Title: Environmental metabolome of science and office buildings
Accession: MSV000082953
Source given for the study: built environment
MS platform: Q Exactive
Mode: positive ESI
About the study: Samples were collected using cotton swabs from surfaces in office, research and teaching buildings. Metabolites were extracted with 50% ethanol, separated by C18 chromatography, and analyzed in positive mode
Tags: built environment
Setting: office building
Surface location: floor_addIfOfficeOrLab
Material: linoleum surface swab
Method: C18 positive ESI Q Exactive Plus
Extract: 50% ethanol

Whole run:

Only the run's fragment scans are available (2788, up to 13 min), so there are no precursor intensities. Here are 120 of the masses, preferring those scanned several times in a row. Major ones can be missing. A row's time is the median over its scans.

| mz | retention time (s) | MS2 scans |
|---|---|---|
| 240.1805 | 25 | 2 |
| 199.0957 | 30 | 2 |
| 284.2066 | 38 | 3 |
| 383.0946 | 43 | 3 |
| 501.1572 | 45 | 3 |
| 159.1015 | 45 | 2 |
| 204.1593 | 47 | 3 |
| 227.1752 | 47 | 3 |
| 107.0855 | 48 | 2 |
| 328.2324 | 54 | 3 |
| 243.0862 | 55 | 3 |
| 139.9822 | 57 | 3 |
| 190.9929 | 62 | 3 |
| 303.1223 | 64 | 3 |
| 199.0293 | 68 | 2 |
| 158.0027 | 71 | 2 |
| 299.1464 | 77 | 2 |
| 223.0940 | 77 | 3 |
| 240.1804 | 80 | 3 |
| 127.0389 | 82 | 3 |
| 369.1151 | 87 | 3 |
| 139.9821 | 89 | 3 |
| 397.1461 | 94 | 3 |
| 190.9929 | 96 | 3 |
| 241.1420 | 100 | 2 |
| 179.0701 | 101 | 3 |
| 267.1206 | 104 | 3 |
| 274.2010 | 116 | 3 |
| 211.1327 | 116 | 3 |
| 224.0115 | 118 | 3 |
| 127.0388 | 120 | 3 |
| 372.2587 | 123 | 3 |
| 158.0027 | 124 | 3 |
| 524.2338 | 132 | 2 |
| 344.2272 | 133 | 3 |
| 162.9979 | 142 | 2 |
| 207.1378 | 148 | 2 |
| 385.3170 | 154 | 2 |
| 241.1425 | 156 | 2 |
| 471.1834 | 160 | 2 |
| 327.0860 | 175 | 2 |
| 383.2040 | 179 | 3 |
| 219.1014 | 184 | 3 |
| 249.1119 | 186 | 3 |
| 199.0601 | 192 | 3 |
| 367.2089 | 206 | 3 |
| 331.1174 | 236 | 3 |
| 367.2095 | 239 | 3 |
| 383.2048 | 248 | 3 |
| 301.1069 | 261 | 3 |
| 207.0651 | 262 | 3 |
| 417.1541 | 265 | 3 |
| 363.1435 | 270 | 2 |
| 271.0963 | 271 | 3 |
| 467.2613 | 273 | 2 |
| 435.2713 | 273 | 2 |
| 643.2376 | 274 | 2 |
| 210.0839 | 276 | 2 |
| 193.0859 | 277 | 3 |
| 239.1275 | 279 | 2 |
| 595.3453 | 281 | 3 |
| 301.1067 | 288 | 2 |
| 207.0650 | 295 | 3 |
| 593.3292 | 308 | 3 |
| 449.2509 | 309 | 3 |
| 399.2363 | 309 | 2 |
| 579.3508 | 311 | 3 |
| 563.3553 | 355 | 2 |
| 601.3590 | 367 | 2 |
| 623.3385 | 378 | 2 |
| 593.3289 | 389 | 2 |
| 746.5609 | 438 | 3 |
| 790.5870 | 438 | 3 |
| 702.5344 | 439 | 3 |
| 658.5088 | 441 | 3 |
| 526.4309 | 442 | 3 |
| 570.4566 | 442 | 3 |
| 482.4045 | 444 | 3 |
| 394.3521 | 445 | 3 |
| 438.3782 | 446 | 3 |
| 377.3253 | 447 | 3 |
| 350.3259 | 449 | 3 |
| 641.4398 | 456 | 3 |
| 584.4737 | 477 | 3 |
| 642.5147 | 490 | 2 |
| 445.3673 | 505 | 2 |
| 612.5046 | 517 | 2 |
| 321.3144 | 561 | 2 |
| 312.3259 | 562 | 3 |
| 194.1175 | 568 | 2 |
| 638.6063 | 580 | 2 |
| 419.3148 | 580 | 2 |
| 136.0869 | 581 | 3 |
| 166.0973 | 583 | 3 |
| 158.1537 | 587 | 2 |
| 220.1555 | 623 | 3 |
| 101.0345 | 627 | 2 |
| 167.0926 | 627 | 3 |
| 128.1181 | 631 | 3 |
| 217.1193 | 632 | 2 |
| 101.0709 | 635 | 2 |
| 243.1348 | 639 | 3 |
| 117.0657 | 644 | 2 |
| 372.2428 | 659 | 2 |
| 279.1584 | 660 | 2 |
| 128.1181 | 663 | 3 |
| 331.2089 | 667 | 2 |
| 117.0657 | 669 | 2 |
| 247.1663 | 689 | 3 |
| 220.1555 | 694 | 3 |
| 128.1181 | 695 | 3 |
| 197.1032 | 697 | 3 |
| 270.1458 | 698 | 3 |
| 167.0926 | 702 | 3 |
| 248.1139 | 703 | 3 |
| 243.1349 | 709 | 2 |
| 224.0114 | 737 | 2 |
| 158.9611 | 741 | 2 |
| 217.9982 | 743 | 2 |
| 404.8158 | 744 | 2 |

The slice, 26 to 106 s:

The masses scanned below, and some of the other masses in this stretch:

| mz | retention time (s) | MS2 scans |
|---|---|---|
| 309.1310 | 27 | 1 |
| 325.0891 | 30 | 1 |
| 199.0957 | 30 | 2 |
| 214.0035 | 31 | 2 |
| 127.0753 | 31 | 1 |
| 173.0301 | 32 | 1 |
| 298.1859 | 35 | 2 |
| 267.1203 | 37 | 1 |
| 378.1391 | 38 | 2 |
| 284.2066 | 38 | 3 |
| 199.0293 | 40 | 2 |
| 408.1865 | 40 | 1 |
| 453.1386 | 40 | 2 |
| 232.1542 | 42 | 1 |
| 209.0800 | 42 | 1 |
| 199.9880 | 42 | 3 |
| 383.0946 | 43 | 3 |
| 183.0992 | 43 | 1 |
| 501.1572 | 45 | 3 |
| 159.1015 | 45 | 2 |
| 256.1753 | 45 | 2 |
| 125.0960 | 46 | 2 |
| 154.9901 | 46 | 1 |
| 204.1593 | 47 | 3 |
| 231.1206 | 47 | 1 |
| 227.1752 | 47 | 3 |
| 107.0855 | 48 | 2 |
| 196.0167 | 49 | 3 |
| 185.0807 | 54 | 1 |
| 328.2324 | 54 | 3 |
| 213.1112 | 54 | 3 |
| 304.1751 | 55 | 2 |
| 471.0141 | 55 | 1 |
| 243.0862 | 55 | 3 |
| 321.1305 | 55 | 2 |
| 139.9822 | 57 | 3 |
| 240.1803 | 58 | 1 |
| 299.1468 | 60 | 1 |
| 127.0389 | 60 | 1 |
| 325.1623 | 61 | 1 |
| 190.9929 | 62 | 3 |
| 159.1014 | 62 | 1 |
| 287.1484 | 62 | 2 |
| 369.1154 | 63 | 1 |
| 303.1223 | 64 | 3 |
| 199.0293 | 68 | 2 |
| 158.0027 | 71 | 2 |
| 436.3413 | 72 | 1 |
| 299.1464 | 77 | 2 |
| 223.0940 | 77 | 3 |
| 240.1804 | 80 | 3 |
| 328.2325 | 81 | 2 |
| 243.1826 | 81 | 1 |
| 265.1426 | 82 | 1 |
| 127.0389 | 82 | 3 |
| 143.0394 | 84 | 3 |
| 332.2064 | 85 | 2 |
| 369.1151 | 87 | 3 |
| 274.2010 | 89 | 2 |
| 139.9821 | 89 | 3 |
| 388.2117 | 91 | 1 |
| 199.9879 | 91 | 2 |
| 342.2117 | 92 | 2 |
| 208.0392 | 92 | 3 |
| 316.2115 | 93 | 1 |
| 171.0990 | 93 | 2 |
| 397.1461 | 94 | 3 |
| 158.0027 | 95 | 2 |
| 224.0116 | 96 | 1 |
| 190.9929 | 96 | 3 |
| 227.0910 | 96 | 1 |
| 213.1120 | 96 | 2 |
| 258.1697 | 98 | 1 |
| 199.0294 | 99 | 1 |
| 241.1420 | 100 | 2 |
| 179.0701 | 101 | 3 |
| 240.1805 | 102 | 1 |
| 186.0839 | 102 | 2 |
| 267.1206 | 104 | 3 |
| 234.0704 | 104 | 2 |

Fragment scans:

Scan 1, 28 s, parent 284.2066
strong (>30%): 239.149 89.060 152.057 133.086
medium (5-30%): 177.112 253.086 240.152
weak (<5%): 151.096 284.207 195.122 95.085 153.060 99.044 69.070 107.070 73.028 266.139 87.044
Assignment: Tentative composition C12H30NO6+.
Possible structures for C12H26O6 [M+NH4]+ (probability): 3,6,9,12,15-Pentaoxaheptadecan-1-ol, CCOCCOCCOCCOCCOCCO (0.26); not listed (0.74)
Peak assignments: 284.207 = C12H30NO6+ precursor; 239.149 = C10H23O6+; 151.096 = C6H15O4+; 133.086 = C6H13O3+; 89.060 = C4H9O2+

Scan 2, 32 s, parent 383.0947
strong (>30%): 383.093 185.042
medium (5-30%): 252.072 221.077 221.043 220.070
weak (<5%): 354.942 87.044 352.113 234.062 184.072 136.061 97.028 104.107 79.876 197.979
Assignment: [M+Na]+ of C15H20O10; a weak lead is COc1cc(C(=O)O)cc(CO)c1OC1OC(CO)C(O)C(O)C1O or something close to it.
Peak assignments: 383.093 = C15H20NaO10+ precursor; 221.077 = C10H14NaO4+; 221.043 = C9H10NaO5+; 220.070 = C10H13NaO4+•; 185.042 = C6H10NaO5+; 87.044 = C4H7O2+

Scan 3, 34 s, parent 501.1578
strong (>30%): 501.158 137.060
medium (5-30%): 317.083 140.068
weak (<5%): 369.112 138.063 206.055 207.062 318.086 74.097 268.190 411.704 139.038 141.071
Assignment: [M+Na]+ of C20H30O13; a weak lead is Kelampayoside A, COc1cc(OC2OC(COC3OCC(O)(CO)C3O)C(O)C(O)C2O)cc(OC)c1OC or something close to it.
Possible structures for C20H30O13 [M+Na]+ (probability): Kelampayoside A, COc1cc(OC2OC(COC3OCC(O)(CO)C3O)C(O)C(O)C2O)cc(OC)c1OC (0.10); COc1cc(OC2OC(COC3OCC(O)C(O)C3O)C(O)C(O)C2O)cc(OC)c1OC (0.05); not listed (0.85)
Peak assignments: 501.158 = C20H30NaO13+ precursor; 317.083 = C11H18NaO9+; 207.062 = C9H12NaO4+; 137.060 = C8H9O2+

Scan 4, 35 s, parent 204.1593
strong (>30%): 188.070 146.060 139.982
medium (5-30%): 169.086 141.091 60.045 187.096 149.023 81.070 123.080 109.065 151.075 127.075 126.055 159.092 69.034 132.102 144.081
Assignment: Tentative composition C10H22NO3+. This ion alone may not settle the call. Much of the strong signal is not assigned to this ion.

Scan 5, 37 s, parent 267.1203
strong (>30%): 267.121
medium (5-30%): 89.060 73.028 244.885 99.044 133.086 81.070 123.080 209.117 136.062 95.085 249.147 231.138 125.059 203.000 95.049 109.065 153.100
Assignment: Likely formula C12H20O5 ([M+Na]+, ion C12H20NaO5+). A better scan would help confirm this.
Peak assignments: 267.121 = C12H20NaO5+ precursor; 209.117 = C12H17O3+; 133.086 = C6H13O3+; 125.059 = C7H9O2+; 123.080 = C8H11O+; 109.065 = C7H9O+; 99.044 = C5H7O2+; 95.085 = C7H11+; 95.049 = C6H7O+; 89.060 = C4H9O2+; 81.070 = C6H9+; 73.028 = C3H5O2+

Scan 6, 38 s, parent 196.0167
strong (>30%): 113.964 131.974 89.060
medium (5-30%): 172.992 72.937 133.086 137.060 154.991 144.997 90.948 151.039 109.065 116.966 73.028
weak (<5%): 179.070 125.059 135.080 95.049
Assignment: Likely metal adduct ion.

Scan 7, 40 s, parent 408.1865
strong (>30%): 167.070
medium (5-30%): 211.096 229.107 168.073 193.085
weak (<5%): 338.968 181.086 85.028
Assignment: [M+NH4]+ of C17H26O10; a weak lead is COc1cc(CC(O)CO)cc(OC)c1OC1OC(CO)C(O)C(O)C1O or something close to it.
Peak assignments: 229.107 = C11H17O5+; 211.096 = C11H15O4+; 193.085 = C11H13O3+; 167.070 = C9H11O3+

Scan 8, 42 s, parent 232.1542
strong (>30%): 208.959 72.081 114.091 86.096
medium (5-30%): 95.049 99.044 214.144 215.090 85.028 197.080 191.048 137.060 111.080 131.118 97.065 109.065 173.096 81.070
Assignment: Tentative composition C11H22NO4+.
Peak assignments: 214.144 = C11H20NO3+; 137.060 = C8H9O2+; 111.080 = C7H11O+; 109.065 = C7H9O+; 99.044 = C5H7O2+; 97.065 = C6H9O+; 95.049 = C6H7O+; 85.028 = C4H5O2+; 81.070 = C6H9+

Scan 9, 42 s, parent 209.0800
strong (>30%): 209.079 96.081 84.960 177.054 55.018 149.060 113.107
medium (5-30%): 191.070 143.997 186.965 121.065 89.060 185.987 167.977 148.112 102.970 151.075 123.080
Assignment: Likely formula C11H12O4 ([M+H]+, ion C11H13O4+).

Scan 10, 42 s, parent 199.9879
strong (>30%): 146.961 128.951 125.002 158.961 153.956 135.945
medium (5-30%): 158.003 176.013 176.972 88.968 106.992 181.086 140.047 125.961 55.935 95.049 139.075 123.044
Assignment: Reads as iron adduct ion (FeC5H8N2O3+).

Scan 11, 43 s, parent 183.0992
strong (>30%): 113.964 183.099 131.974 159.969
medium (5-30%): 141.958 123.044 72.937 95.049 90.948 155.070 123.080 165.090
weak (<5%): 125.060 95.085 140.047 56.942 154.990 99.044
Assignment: Tentative composition C6H11N6O+. A better scan would help confirm this. Much of the strong signal is not assigned to this ion.

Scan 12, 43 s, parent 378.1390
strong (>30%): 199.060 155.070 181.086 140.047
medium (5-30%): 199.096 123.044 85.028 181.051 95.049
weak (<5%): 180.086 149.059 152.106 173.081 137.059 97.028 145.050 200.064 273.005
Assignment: Appears at about the same time as scan 2, and the two masses fit one molecule, C15H20O10, as [M+Na]+ there and [M+NH4]+ here. From this scan alone: Glucosyringic acid, COc1cc(C(=O)O)cc(OC)c1OC1OC(CO)C(O)C(O)C1O or a close isomer (C15H20O10, [M+NH4]+).
Possible structures for C15H20O10 [M+NH4]+ (probability): Glucosyringic acid, COc1cc(C(=O)O)cc(OC)c1OC1OC(CO)C(O)C(O)C1O (0.35); Benzoic acid + 1O, 2MeO, O-Hex, COc1cc(C(=O)OC2OC(CO)C(O)C(O)C2O)cc(OC)c1O (0.18); not listed (0.47)
Peak assignments: 199.096 = C10H15O4+; 199.060 = C9H11O5+; 181.086 = C10H13O3+; 180.086 = C6H14NO5+; 155.070 = C8H11O3+; 152.106 = C9H14NO+; 149.059 = C9H9O2+; 140.047 = C7H8O3+•; 123.044 = C7H7O2+; 95.049 = C6H7O+; 85.028 = C4H5O2+

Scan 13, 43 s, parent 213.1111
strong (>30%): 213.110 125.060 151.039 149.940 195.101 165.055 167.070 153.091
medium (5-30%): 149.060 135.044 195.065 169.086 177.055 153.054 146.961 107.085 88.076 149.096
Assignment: Losses from the precursor: H2O to 195.101, C2H6O to 167.070, C2H4O2 to 153.091, CH2O2 + H2O to 149.096. Small ions: 167.070 C9H11O3+, 153.054 C8H9O3+, 149.096 C10H13O+, 125.060 C7H9O2+, 107.085 C8H11+, 88.076 C4H10NO+.

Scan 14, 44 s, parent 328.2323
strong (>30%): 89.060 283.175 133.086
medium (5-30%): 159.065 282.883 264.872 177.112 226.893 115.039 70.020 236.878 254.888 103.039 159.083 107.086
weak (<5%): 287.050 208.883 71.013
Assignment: Likely formula C14H30O7 ([M+NH4]+, ion C14H34NO7+). A better scan would help confirm this.
Possible structures for C14H30O7 [M+NH4]+ (probability): CCOCCOCCOCCOCCOCCOCCO (0.31); CCC(O)COCCOCCOCCOCCOCCO (0.03); not listed (0.66)
Peak assignments: 283.175 = C12H27O7+; 177.112 = C8H17O4+; 159.065 = C7H11O4+; 133.086 = C6H13O3+; 115.039 = C5H7O3+; 107.086 = C8H11+; 103.039 = C4H7O3+; 89.060 = C4H9O2+; 71.013 = C3H3O2+

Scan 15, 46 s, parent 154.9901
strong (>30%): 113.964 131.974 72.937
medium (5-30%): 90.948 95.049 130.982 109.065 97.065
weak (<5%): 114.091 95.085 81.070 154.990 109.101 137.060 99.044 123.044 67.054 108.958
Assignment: Likely inorganic or metal-containing ion.

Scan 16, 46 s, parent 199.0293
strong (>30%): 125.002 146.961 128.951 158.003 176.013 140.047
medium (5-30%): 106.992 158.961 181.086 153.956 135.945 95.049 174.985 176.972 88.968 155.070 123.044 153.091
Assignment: Small ions: 123.044 C7H7O2+.

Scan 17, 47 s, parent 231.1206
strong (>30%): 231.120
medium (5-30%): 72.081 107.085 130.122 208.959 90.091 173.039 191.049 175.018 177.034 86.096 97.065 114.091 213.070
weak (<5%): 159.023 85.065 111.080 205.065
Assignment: Small ions: 114.091 C6H12NO+, 111.080 C7H11O+, 107.085 C8H11+, 90.091 C4H12NO+, 86.096 C5H12N+, 72.081 C4H10N+.

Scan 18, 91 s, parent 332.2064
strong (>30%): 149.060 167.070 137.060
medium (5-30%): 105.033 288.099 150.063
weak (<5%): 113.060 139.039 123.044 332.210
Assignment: Likely formula C16H26O6 ([M+NH4]+, ion C16H30NO6+). A better scan would help confirm this.
Peak assignments: 332.210 = C16H30NO6+ precursor; 167.070 = C9H11O3+; 149.060 = C9H9O2+; 137.060 = C8H9O2+; 113.060 = C6H9O2+; 105.033 = C7H5O+

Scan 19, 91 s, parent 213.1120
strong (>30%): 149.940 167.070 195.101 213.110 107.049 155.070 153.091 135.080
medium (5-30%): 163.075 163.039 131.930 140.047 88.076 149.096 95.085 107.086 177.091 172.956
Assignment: Likely formula C11H16O4 ([M+H]+, ion C11H17O4+).
Peak assignments: 213.110 = C11H17O4+ precursor; 195.101 = C11H15O3+; 177.091 = C11H13O2+; 167.070 = C9H11O3+; 163.075 = C10H11O2+; 155.070 = C8H11O3+; 153.091 = C9H13O2+; 149.096 = C10H13O+; 140.047 = C7H8O3+•; 135.080 = C9H11O+; 107.086 = C8H11+; 107.049 = C7H7O+; 95.085 = C7H11+

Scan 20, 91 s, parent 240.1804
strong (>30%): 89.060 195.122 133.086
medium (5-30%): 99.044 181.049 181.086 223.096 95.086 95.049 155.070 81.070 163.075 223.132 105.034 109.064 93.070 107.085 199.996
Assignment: Likely formula C10H22O5 ([M+NH4]+, ion C10H26NO5+). A better scan would help confirm this.
Peak assignments: 195.122 = C8H19O5+; 109.064 = C7H9O+; 107.085 = C8H11+; 99.044 = C5H7O2+; 95.086 = C7H11+; 95.049 = C6H7O+; 93.070 = C7H9+; 89.060 = C4H9O2+; 81.070 = C6H9+

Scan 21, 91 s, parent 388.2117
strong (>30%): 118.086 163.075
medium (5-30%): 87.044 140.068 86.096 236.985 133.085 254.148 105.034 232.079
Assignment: Tentative composition C22H30NO5+.
Peak assignments: 163.075 = C10H11O2+; 118.086 = C5H12NO2+; 105.034 = C7H5O+; 87.044 = C4H7O2+; 86.096 = C5H12N+

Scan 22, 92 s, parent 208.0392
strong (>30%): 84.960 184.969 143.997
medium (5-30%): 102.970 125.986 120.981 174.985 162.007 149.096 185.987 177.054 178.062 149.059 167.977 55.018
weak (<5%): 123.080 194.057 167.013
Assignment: Small ions: 55.018 C3H3O+.

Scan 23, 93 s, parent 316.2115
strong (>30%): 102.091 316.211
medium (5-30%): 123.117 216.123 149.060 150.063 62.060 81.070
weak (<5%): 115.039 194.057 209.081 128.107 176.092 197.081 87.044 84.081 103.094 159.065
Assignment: Likely formula C16H29NO5 ([M+H]+, ion C16H30NO5+).
Possible structures for C16H29NO5 [M+H]+ (probability): COC(=O)CCC(=O)OCCN1C(C)(C)CC(O)CC1(C)C (0.19); COC(=O)CCC(=O)OC1CC(C)(C)N(CCO)C(C)(C)C1 (in silico) (0.06); not listed (0.75)
Peak assignments: 316.211 = C16H30NO5+ precursor; 216.123 = C10H18NO4+; 149.060 = C9H9O2+; 123.117 = C9H15+; 115.039 = C5H7O3+; 102.091 = C5H12NO+; 81.070 = C6H9+; 62.060 = C2H8NO+

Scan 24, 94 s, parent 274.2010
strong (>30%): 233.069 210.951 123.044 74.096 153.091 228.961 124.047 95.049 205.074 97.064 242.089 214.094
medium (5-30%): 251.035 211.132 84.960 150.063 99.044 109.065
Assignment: Tentative composition C14H28NO4+.

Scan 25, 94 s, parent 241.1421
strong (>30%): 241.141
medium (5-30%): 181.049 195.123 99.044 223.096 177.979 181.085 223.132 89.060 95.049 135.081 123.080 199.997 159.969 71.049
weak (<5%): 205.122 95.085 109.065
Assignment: Losses from the precursor: H2O to 223.132, 2 H2O to 205.122, C6H10O4 to 95.085. Small ions: 135.081 C9H11O+, 123.080 C8H11O+, 109.065 C7H9O+, 99.044 C5H7O2+, 95.085 C7H11+, 95.049 C6H7O+, 89.060 C4H9O2+, 71.049 C4H7O+.

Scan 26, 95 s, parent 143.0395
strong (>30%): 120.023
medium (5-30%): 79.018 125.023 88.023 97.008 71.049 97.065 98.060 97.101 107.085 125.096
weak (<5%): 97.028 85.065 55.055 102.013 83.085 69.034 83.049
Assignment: Small ions: 98.060 C5H8NO+, 97.065 C6H9O+, 71.049 C4H7O+.

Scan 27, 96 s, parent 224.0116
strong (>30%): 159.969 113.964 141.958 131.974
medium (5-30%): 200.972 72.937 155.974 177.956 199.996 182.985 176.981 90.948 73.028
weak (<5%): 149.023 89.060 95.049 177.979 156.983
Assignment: Reads as iron adduct ion (FeC7H10N3O2+).

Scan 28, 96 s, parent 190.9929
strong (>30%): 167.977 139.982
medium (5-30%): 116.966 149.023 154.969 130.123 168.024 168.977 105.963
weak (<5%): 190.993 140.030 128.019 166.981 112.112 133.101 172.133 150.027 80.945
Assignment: Likely inorganic or metal-containing ion.

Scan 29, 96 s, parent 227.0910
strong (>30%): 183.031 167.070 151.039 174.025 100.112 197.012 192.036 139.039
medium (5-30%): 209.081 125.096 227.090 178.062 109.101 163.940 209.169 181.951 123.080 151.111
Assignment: Likely formula C11H14O5 ([M+H]+, ion C11H15O5+).
Peak assignments: 227.090 = C11H15O5+ precursor; 209.081 = C11H13O4+; 178.062 = C10H10O3+•; 167.070 = C9H11O3+; 151.039 = C8H7O3+; 139.039 = C7H7O3+; 125.096 = C8H13O+; 123.080 = C8H11O+; 109.101 = C8H13+

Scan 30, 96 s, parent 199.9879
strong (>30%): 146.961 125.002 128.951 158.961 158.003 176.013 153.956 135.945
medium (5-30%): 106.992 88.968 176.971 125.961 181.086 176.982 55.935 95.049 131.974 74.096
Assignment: Reads as iron adduct ion (FeC5H8N2O3+).

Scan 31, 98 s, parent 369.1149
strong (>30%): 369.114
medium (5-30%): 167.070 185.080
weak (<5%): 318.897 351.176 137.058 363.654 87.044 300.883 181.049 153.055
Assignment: Tentative composition C15H22NaO9+. A better scan would help confirm this.
Possible structures for C15H22O9 [M+Na]+ (probability): aucubin, OCC1=CC(O)C2C=COC(OC3OC(CO)C(O)C(O)C3O)C12 (0.13); not listed (0.87)
Peak assignments: 369.114 = C15H22NaO9+ precursor; 185.080 = C9H13O4+; 181.049 = C9H9O4+; 167.070 = C9H11O3+; 153.055 = C8H9O3+; 87.044 = C4H7O2+

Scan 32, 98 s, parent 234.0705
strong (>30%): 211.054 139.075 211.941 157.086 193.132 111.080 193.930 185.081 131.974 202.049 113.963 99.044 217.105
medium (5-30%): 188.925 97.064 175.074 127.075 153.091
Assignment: No confident match or formula.

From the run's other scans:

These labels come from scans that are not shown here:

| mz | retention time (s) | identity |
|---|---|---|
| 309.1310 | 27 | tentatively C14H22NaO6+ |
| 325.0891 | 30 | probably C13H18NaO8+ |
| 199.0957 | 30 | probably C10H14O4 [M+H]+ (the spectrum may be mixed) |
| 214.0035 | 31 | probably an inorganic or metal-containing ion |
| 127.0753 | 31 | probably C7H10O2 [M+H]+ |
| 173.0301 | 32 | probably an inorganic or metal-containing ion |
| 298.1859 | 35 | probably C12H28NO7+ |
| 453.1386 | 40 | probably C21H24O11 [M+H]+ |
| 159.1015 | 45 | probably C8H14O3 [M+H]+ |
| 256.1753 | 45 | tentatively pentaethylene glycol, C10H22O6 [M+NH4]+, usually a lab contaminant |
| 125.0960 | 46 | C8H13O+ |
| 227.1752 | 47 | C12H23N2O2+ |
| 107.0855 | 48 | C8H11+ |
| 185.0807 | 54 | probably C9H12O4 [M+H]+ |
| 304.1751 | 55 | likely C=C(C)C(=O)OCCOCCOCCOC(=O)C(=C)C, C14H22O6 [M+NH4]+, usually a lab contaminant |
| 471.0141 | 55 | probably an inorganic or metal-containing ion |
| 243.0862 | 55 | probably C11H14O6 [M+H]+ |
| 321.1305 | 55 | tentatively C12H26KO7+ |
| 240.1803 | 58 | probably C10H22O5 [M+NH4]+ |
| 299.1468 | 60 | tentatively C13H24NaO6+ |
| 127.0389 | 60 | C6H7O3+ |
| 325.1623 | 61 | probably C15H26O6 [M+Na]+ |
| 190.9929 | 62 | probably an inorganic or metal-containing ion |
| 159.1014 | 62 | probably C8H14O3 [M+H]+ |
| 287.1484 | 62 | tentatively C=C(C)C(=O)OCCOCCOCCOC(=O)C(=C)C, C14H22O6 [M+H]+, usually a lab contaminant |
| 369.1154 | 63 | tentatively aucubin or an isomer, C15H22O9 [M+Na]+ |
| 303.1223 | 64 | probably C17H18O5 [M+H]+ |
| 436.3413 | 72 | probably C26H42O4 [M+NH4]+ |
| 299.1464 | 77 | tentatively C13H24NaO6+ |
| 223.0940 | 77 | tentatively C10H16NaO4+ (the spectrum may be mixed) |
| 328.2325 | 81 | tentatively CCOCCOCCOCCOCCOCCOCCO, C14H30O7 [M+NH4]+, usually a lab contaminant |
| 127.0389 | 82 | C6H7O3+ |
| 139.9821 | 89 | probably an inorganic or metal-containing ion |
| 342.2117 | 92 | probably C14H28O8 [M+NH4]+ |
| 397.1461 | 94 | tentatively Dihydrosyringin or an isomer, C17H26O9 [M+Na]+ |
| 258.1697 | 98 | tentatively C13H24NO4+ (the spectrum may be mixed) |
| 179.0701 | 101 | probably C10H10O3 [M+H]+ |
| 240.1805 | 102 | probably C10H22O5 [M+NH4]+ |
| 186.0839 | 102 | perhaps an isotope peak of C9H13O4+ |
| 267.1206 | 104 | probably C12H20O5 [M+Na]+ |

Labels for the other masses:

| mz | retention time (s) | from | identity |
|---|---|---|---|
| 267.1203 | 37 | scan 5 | probably C12H20O5 [M+Na]+ |
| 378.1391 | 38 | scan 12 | Glucosyringic acid or an isomer, C15H20O10 [M+NH4]+ |
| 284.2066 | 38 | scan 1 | tentatively C12H30NO6+ |
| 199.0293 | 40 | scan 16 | no label |
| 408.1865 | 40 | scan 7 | tentatively COc1cc(CC(O)CO)cc(OC)c1OC1OC(CO)C(O)C(O)C1O or an isomer, C17H26O10 [M+NH4]+ |
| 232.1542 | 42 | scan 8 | tentatively C11H22NO4+ |
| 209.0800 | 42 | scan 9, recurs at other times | probably C11H12O4 [M+H]+ (perhaps background, or a peak's tail) |
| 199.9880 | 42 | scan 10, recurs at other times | probably an iron adduct ion (perhaps background, or a peak's tail) |
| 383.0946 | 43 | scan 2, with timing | tentatively COc1cc(C(=O)O)cc(CO)c1OC1OC(CO)C(O)C(O)C1O or an isomer, C15H20O10 [M+Na]+, though it may just be [M+Na]+ of the molecule that gives 378.1391 (Glucosyringic acid or an isomer) |
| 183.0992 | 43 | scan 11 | tentatively C6H11N6O+ (the spectrum may be mixed) |
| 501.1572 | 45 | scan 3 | tentatively Kelampayoside A or an isomer, C20H30O13 [M+Na]+ |
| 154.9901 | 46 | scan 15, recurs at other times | probably an inorganic or metal-containing ion (perhaps background, or a peak's tail) |
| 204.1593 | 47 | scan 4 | tentatively C10H22NO3+ (the spectrum may be mixed) |
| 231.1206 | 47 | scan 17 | no label |
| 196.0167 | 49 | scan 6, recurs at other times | probably a metal adduct ion (perhaps background, or a peak's tail) |
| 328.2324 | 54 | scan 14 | probably C14H30O7 [M+NH4]+ |
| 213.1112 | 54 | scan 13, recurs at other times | no label (perhaps background, or a peak's tail) |
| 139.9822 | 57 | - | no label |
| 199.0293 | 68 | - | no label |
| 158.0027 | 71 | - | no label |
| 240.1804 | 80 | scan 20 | probably C10H22O5 [M+NH4]+ |
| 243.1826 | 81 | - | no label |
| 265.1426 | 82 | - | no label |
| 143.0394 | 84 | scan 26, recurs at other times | no label (perhaps background, or a peak's tail) |
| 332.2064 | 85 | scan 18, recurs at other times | probably C16H26O6 [M+NH4]+ (perhaps background, or a peak's tail) |
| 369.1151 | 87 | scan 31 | tentatively C15H22NaO9+ |
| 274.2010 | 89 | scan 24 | tentatively C14H28NO4+ |
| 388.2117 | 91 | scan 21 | tentatively C22H30NO5+ |
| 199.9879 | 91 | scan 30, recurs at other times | probably an iron adduct ion (perhaps background, or a peak's tail) |
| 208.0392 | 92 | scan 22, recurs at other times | no label (perhaps background, or a peak's tail) |
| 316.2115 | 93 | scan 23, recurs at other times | probably C16H29NO5 [M+H]+ (perhaps background, or a peak's tail) |
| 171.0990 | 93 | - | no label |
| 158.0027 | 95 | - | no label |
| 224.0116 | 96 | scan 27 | probably an iron adduct ion |
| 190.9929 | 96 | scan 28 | probably an inorganic or metal-containing ion |
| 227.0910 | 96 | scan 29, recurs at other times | probably C11H14O5 [M+H]+ (perhaps background, or a peak's tail) |
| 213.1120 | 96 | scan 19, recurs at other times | probably C11H16O4 [M+H]+ (perhaps background, or a peak's tail) |
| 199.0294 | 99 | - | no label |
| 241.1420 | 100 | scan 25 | no label |
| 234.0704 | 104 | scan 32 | no label |